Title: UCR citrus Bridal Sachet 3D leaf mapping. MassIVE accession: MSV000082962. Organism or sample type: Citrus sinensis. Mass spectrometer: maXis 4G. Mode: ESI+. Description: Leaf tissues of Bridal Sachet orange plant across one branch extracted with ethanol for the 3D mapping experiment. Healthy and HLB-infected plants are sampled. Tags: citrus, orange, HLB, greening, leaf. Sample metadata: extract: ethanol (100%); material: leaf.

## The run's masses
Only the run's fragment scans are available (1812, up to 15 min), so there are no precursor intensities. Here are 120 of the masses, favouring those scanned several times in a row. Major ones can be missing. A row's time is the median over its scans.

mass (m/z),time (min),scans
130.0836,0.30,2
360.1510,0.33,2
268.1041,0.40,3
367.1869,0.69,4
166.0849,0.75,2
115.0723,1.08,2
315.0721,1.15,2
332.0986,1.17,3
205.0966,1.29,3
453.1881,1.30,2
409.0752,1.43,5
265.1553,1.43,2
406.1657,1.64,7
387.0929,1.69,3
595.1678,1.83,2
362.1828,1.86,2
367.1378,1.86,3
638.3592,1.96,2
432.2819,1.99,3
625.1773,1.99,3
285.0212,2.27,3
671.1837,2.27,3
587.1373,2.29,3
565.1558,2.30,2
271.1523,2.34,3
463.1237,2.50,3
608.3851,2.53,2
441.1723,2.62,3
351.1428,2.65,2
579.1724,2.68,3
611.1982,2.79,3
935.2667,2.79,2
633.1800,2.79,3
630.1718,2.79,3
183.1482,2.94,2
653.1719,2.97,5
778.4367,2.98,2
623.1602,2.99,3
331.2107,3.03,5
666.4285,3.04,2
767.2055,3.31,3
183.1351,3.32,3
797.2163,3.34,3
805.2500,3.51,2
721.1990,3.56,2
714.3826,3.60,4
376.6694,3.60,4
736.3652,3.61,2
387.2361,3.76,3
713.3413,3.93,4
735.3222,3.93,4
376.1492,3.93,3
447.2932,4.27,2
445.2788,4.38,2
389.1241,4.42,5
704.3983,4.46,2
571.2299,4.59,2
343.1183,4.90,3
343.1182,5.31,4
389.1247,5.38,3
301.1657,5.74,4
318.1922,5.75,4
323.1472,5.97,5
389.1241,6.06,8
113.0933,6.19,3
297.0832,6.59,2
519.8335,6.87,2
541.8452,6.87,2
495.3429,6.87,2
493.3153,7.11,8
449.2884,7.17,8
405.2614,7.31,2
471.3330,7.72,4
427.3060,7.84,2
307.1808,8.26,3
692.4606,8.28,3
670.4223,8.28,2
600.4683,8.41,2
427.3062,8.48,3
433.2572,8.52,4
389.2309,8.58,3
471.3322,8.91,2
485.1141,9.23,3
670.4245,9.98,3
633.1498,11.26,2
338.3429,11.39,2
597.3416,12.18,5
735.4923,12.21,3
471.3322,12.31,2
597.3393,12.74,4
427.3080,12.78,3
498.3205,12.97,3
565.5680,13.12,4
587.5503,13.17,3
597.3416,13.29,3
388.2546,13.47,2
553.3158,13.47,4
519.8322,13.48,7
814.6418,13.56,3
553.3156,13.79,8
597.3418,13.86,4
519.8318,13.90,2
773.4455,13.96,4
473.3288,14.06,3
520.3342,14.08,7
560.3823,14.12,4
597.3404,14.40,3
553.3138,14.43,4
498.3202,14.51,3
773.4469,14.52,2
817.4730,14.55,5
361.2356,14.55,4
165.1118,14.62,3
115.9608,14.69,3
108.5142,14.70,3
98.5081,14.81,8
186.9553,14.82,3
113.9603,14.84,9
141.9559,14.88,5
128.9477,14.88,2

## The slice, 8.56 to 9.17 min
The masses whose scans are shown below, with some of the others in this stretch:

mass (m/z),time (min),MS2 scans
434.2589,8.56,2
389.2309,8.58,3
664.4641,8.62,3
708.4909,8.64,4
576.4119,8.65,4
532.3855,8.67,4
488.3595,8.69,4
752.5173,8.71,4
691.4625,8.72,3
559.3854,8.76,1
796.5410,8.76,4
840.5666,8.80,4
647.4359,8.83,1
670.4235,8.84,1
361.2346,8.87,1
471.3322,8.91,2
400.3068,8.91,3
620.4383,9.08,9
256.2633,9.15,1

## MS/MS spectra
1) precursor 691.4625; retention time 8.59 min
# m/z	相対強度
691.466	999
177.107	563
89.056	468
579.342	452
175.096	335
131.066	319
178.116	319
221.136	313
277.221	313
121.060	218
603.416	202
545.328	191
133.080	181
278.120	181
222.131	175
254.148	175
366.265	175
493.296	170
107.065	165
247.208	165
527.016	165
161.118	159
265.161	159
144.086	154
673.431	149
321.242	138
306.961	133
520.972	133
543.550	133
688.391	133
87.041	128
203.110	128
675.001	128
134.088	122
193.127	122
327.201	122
Tentative composition C36H67O12+. This scan alone may not settle the call. Some main peaks are unassigned, so the spectrum may be mixed.

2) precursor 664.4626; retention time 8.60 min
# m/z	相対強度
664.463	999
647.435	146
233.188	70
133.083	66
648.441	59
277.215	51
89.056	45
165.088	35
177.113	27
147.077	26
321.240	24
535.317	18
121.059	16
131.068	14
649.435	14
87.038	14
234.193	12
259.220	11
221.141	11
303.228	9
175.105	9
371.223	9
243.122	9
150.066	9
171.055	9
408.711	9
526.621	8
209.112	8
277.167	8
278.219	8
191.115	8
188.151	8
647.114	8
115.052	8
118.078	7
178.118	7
[M+NH4]+ of C34H62O11; best candidate, uncertain: Oxtoxynol-10, CC(C)(C)CC(C)(C)c1ccc(OCCOCCOCCOCCOCCOCCOCCOCCOCCOCCO)cc1. Class: Benzene and substituted derivatives.
Ranked candidates for C34H62O11 [M+NH4]+: Oxtoxynol-10, CC(C)(C)CC(C)(C)c1ccc(OCCOCCOCCOCCOCCOCCOCCOCCOCCOCCO)cc1 (0.58) | CCCCCCCCc1ccc(OCCOCCOCCOCCOCCOCCOCCOCCOCCOCCO)cc1 (0.10) | CCCCCC(C)(C)c1ccc(OCCOCCOCCOCCOCCOCCOCCOCCOCCOCCO)cc1 (0.04) | other (0.28)
Assigned peaks: 115.052 C9H7+ | 131.068 C6H11O3+ | 177.113 C8H17O4+ | 233.188 C16H25O+ | 243.122 C12H19O5+ | 277.215 C18H29O2+ | 303.228 C20H31O2+ | 321.240 C20H33O3+ | 371.223 C16H35O9+ | 647.435 C34H63O11+ loss of NH3 | 664.463 precursor

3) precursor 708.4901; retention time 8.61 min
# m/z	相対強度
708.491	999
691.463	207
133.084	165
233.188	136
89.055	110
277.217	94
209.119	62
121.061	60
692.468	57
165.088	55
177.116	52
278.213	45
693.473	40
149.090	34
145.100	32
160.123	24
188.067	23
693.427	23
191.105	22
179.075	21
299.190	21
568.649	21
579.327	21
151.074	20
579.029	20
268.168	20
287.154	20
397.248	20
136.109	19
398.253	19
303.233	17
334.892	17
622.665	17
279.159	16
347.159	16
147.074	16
Ion formula C36H70NO12+; adduct and structure open. This scan alone may not settle the call.
Assigned peaks: 145.100 C11H13+ | 151.074 C9H11O2+ | 191.105 C12H15O2+ | 233.188 C16H25O+ | 268.168 C18H22NO+ | 277.217 C18H29O2+ | 278.213 C17H28NO2+ | 279.159 C16H23O4+ | 303.233 C20H31O2+ | 691.463 C36H67O12+ loss of NH3 | 708.491 precursor

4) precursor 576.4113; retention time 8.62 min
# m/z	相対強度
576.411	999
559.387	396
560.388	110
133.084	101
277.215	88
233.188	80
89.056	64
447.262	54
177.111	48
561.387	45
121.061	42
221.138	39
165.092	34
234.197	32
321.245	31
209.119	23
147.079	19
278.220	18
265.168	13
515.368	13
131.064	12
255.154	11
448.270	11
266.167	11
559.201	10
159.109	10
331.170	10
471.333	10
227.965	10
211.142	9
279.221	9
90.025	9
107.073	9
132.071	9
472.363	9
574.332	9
[M+NH4]+ of C30H54O9, probably Anapoe-X-114, CC(C)(C)CC(C)(C)c1ccc(OCCOCCOCCOCCOCCOCCOCCOCCO)cc1. Class: Benzene and substituted derivatives.
Ranked candidates for C30H54O9 [M+NH4]+: Anapoe-X-114, CC(C)(C)CC(C)(C)c1ccc(OCCOCCOCCOCCOCCOCCOCCOCCO)cc1 (0.74) | CCCCCCCCc1ccc(OCCOCCOCCOCCOCCOCCOCCOCCO)cc1 (0.04) | other (0.22)
Assigned peaks: 147.079 C10H11O+ | 165.092 C10H13O2+ | 177.111 C8H17O4+ (piece *CCOCCOCCOCCO) | 221.138 C10H21O5+ (piece *CCOCCOCCOCCOCCO) | 233.188 C16H25O+ (piece *CCOc1ccc(C(C)(C)CC(C)(C)C)cc1) | 277.215 C18H29O2+ (piece *CCOCCOc1ccc(C(C)(C)CC(C)(C)C)cc1) | 559.387 C30H55O9+ loss of NH3 | 576.411 precursor

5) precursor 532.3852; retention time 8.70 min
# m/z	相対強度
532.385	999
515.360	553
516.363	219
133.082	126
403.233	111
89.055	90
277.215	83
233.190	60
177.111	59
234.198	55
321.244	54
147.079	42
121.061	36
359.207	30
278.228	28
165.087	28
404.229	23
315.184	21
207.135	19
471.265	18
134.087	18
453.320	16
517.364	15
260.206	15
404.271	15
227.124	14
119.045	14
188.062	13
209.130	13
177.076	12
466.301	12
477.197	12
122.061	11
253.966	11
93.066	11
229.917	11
[M+NH4]+ of C28H50O8, probably CC(C)(C)CC(C)(C)c1ccc(OCCOCCOCCOCCOCCOCCOCCO)cc1.
Ranked candidates for C28H50O8 [M+NH4]+: CC(C)(C)CC(C)(C)c1ccc(OCCOCCOCCOCCOCCOCCOCCO)cc1 (0.75) | CCCCCC(C)(C)c1ccc(OCCOCCOCCOCCOCCOCCOCCO)cc1 (0.04) | other (0.21)
Assigned peaks: 147.079 C10H11O+ | 233.190 C16H25O+ (piece *CCOc1ccc(C(C)(C)CC(C)(C)C)cc1) | 277.215 C18H29O2+ (piece *CCOCCOc1ccc(C(C)(C)CC(C)(C)C)cc1) | 359.207 C18H31O7+ loss of C10H23NO | 403.233 C20H35O8+ (piece *c1ccc(OCCOCCOCCOCCOCCOCCOCCO)cc1) | 404.229 C19H34NO8+ loss of C9H20 | 515.360 C28H51O8+ loss of NH3 | 532.385 precursor

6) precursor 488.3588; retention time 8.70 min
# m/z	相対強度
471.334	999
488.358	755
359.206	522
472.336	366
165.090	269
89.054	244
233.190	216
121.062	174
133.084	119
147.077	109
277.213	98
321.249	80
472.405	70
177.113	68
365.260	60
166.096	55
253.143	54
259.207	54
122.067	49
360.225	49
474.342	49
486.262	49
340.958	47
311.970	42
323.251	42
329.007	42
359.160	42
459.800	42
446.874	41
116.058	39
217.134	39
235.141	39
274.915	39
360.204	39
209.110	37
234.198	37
[M+NH4]+ of C26H46O7, probably CC(C)(C)CC(C)(C)c1ccc(OCCOCCOCCOCCOCCOCCO)cc1. Class: Benzene and substituted derivatives. This scan alone may not settle the call.
Ranked candidates for C26H46O7 [M+NH4]+: CC(C)(C)CC(C)(C)c1ccc(OCCOCCOCCOCCOCCOCCO)cc1 (0.73) | other (0.27)
Assigned peaks: 165.090 C10H13O2+ | 233.190 C16H25O+ (piece *CCOc1ccc(C(C)(C)CC(C)(C)C)cc1) | 253.143 C14H21O4+ | 259.207 C18H27O+ | 359.206 C18H31O7+ (piece *c1ccc(OCCOCCOCCOCCOCCOCCO)cc1) | 471.334 C26H47O7+ loss of NH3 | 488.358 precursor

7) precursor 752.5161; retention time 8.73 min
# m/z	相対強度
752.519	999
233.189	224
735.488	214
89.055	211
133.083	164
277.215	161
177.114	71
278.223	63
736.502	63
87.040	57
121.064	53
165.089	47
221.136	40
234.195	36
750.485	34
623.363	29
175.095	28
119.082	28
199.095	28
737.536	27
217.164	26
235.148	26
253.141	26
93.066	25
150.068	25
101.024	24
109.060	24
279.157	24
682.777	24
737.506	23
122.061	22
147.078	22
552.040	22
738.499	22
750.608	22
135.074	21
Tentative composition C38H74NO13+.
Assigned peaks: 101.024 C4H5O3+ | 121.064 C8H9O+ | 165.089 C10H13O2+ | 175.095 C8H15O4+ | 199.095 C10H15O4+ | 221.136 C10H21O5+ | 233.189 C16H25O+ | 235.148 C18H19+ | 253.141 C14H21O4+ | 277.215 C18H29O2+ | 279.157 C16H23O4+ | 623.363 C30H55O13+ loss of C8H19N | 735.488 C38H71O13+ loss of NH3 | 738.499 C37H72NO13+ loss of CH2 | 752.519 precursor

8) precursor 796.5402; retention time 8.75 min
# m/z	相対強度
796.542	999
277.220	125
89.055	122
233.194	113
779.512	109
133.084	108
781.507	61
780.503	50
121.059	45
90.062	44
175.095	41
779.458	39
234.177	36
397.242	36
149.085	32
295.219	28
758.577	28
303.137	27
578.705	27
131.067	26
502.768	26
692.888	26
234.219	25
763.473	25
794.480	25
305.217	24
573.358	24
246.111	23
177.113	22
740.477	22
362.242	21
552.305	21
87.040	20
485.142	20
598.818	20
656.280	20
Tentative composition C40H78NO14+. This scan alone may not settle the call.

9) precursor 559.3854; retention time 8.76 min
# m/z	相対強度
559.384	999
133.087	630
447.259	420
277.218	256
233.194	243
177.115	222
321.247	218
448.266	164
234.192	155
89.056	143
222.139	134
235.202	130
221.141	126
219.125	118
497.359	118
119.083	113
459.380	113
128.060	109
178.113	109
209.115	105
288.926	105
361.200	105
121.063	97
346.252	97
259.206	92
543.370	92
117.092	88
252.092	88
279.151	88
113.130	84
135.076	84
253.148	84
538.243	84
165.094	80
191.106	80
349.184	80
Tentative composition C30H55O9+. This ion alone may not settle the call.

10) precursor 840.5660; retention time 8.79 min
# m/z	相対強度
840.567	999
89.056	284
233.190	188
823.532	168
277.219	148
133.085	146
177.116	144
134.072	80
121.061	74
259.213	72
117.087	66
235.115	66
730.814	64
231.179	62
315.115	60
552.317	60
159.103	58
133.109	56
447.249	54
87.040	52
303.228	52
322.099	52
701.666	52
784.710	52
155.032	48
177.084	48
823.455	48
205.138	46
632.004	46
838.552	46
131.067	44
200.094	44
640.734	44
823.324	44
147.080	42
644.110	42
Tentative composition C42H82NO15+. The call may need more than this one scan.

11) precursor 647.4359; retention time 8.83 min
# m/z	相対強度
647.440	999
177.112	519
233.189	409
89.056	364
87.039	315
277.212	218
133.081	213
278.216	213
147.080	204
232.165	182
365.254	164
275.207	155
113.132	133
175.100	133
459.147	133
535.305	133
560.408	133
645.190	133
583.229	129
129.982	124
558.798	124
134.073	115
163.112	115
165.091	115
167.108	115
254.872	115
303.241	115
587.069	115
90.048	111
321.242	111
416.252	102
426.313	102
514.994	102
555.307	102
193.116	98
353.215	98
Tentative composition C34H63O11+.

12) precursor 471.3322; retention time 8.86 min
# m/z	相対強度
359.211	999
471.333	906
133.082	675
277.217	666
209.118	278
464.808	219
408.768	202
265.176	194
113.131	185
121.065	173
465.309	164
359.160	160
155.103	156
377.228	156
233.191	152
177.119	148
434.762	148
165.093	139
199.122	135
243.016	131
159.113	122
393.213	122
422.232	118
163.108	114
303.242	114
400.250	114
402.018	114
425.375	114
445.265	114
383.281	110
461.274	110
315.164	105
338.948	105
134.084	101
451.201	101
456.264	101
Tentative composition C26H47O7+. Some main peaks are unassigned, so the spectrum may be mixed.

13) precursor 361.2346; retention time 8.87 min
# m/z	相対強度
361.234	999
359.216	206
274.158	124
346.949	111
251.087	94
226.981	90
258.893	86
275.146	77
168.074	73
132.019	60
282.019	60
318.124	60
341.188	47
Tentative composition C22H33O4+. This scan alone may not settle the call.

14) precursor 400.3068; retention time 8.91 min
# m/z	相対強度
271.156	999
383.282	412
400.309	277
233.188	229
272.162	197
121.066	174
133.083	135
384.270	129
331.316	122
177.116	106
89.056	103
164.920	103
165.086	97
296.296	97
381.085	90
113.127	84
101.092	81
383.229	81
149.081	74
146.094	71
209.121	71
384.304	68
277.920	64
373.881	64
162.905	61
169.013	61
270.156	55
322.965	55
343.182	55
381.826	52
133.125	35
Tentative composition C22H42NO5+.

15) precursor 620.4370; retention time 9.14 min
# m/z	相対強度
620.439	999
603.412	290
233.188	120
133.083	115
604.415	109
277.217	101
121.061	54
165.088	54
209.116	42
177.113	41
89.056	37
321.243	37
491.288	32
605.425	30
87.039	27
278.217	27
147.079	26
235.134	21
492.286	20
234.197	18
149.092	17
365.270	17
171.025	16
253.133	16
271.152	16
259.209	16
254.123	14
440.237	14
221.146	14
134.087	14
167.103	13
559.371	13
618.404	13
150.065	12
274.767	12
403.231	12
[M+NH4]+ of C32H58O10; best candidate, uncertain: Igepal CA, CC(C)(C)CC(C)(C)c1ccc(OCCOCCOCCOCCOCCOCCOCCOCCOCCO)cc1. Class: Benzene and substituted derivatives.
Ranked candidates for C32H58O10 [M+NH4]+: Igepal CA, CC(C)(C)CC(C)(C)c1ccc(OCCOCCOCCOCCOCCOCCOCCOCCOCCO)cc1 (0.57) | CCCCCCCCc1ccc(OCCOCCOCCOCCOCCOCCOCCOCCOCCO)cc1 (0.13) | other (0.30)
Assigned peaks: 147.079 C10H11O+ | 177.113 C8H17O4+ | 209.116 C12H17O3+ | 233.188 C16H25O+ | 235.134 C14H19O3+ | 254.123 C9H20NO7+ | 271.152 C14H23O5+ | 277.217 C18H29O2+ | 321.243 C20H33O3+ | 403.231 C20H35O8+ | 491.288 C24H43O10+ loss of C8H19N | 603.412 C32H59O10+ loss of NH3 | 620.439 precursor

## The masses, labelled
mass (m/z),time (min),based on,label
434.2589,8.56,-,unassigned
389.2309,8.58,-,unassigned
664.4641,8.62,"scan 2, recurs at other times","tentatively Oxtoxynol-10, C34H62O11 [M+NH4]+, usually a lab contaminant (perhaps background, or a peak's tail)"
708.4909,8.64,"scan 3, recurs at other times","probably C36H70NO12+ (perhaps background, or a peak's tail)"
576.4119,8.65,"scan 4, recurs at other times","likely Anapoe-X-114, C30H54O9 [M+NH4]+, usually a lab contaminant (perhaps background, or a peak's tail)"
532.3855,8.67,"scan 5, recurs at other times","likely CC(C)(C)CC(C)(C)c1ccc(OCCOCCOCCOCCOCCOCCOCCO)cc1, C28H50O8 [M+NH4]+, usually a lab contaminant (perhaps background, or a peak's tail)"
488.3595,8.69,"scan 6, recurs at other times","likely CC(C)(C)CC(C)(C)c1ccc(OCCOCCOCCOCCOCCOCCO)cc1, C26H46O7 [M+NH4]+, usually a lab contaminant (perhaps background, or a peak's tail)"
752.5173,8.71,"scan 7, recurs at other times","tentatively C38H74NO13+ (perhaps background, or a peak's tail)"
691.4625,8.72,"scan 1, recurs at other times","tentatively C36H67O12+ (the spectrum may be mixed) (perhaps background, or a peak's tail)"
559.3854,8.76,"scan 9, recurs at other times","tentatively C30H55O9+ (perhaps background, or a peak's tail)"
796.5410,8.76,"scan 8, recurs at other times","tentatively C40H78NO14+ (perhaps background, or a peak's tail)"
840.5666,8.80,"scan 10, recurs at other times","tentatively C42H82NO15+ (perhaps background, or a peak's tail)"
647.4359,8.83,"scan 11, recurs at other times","tentatively C34H63O11+ (perhaps background, or a peak's tail)"
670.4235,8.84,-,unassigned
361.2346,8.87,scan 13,tentatively C22H33O4+
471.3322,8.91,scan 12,tentatively C26H47O7+ (the spectrum may be mixed)
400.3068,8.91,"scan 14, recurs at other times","tentatively C22H42NO5+ (perhaps background, or a peak's tail)"
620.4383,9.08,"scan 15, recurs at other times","tentatively Igepal CA, C32H58O10 [M+NH4]+, usually a lab contaminant (perhaps background, or a peak's tail)"
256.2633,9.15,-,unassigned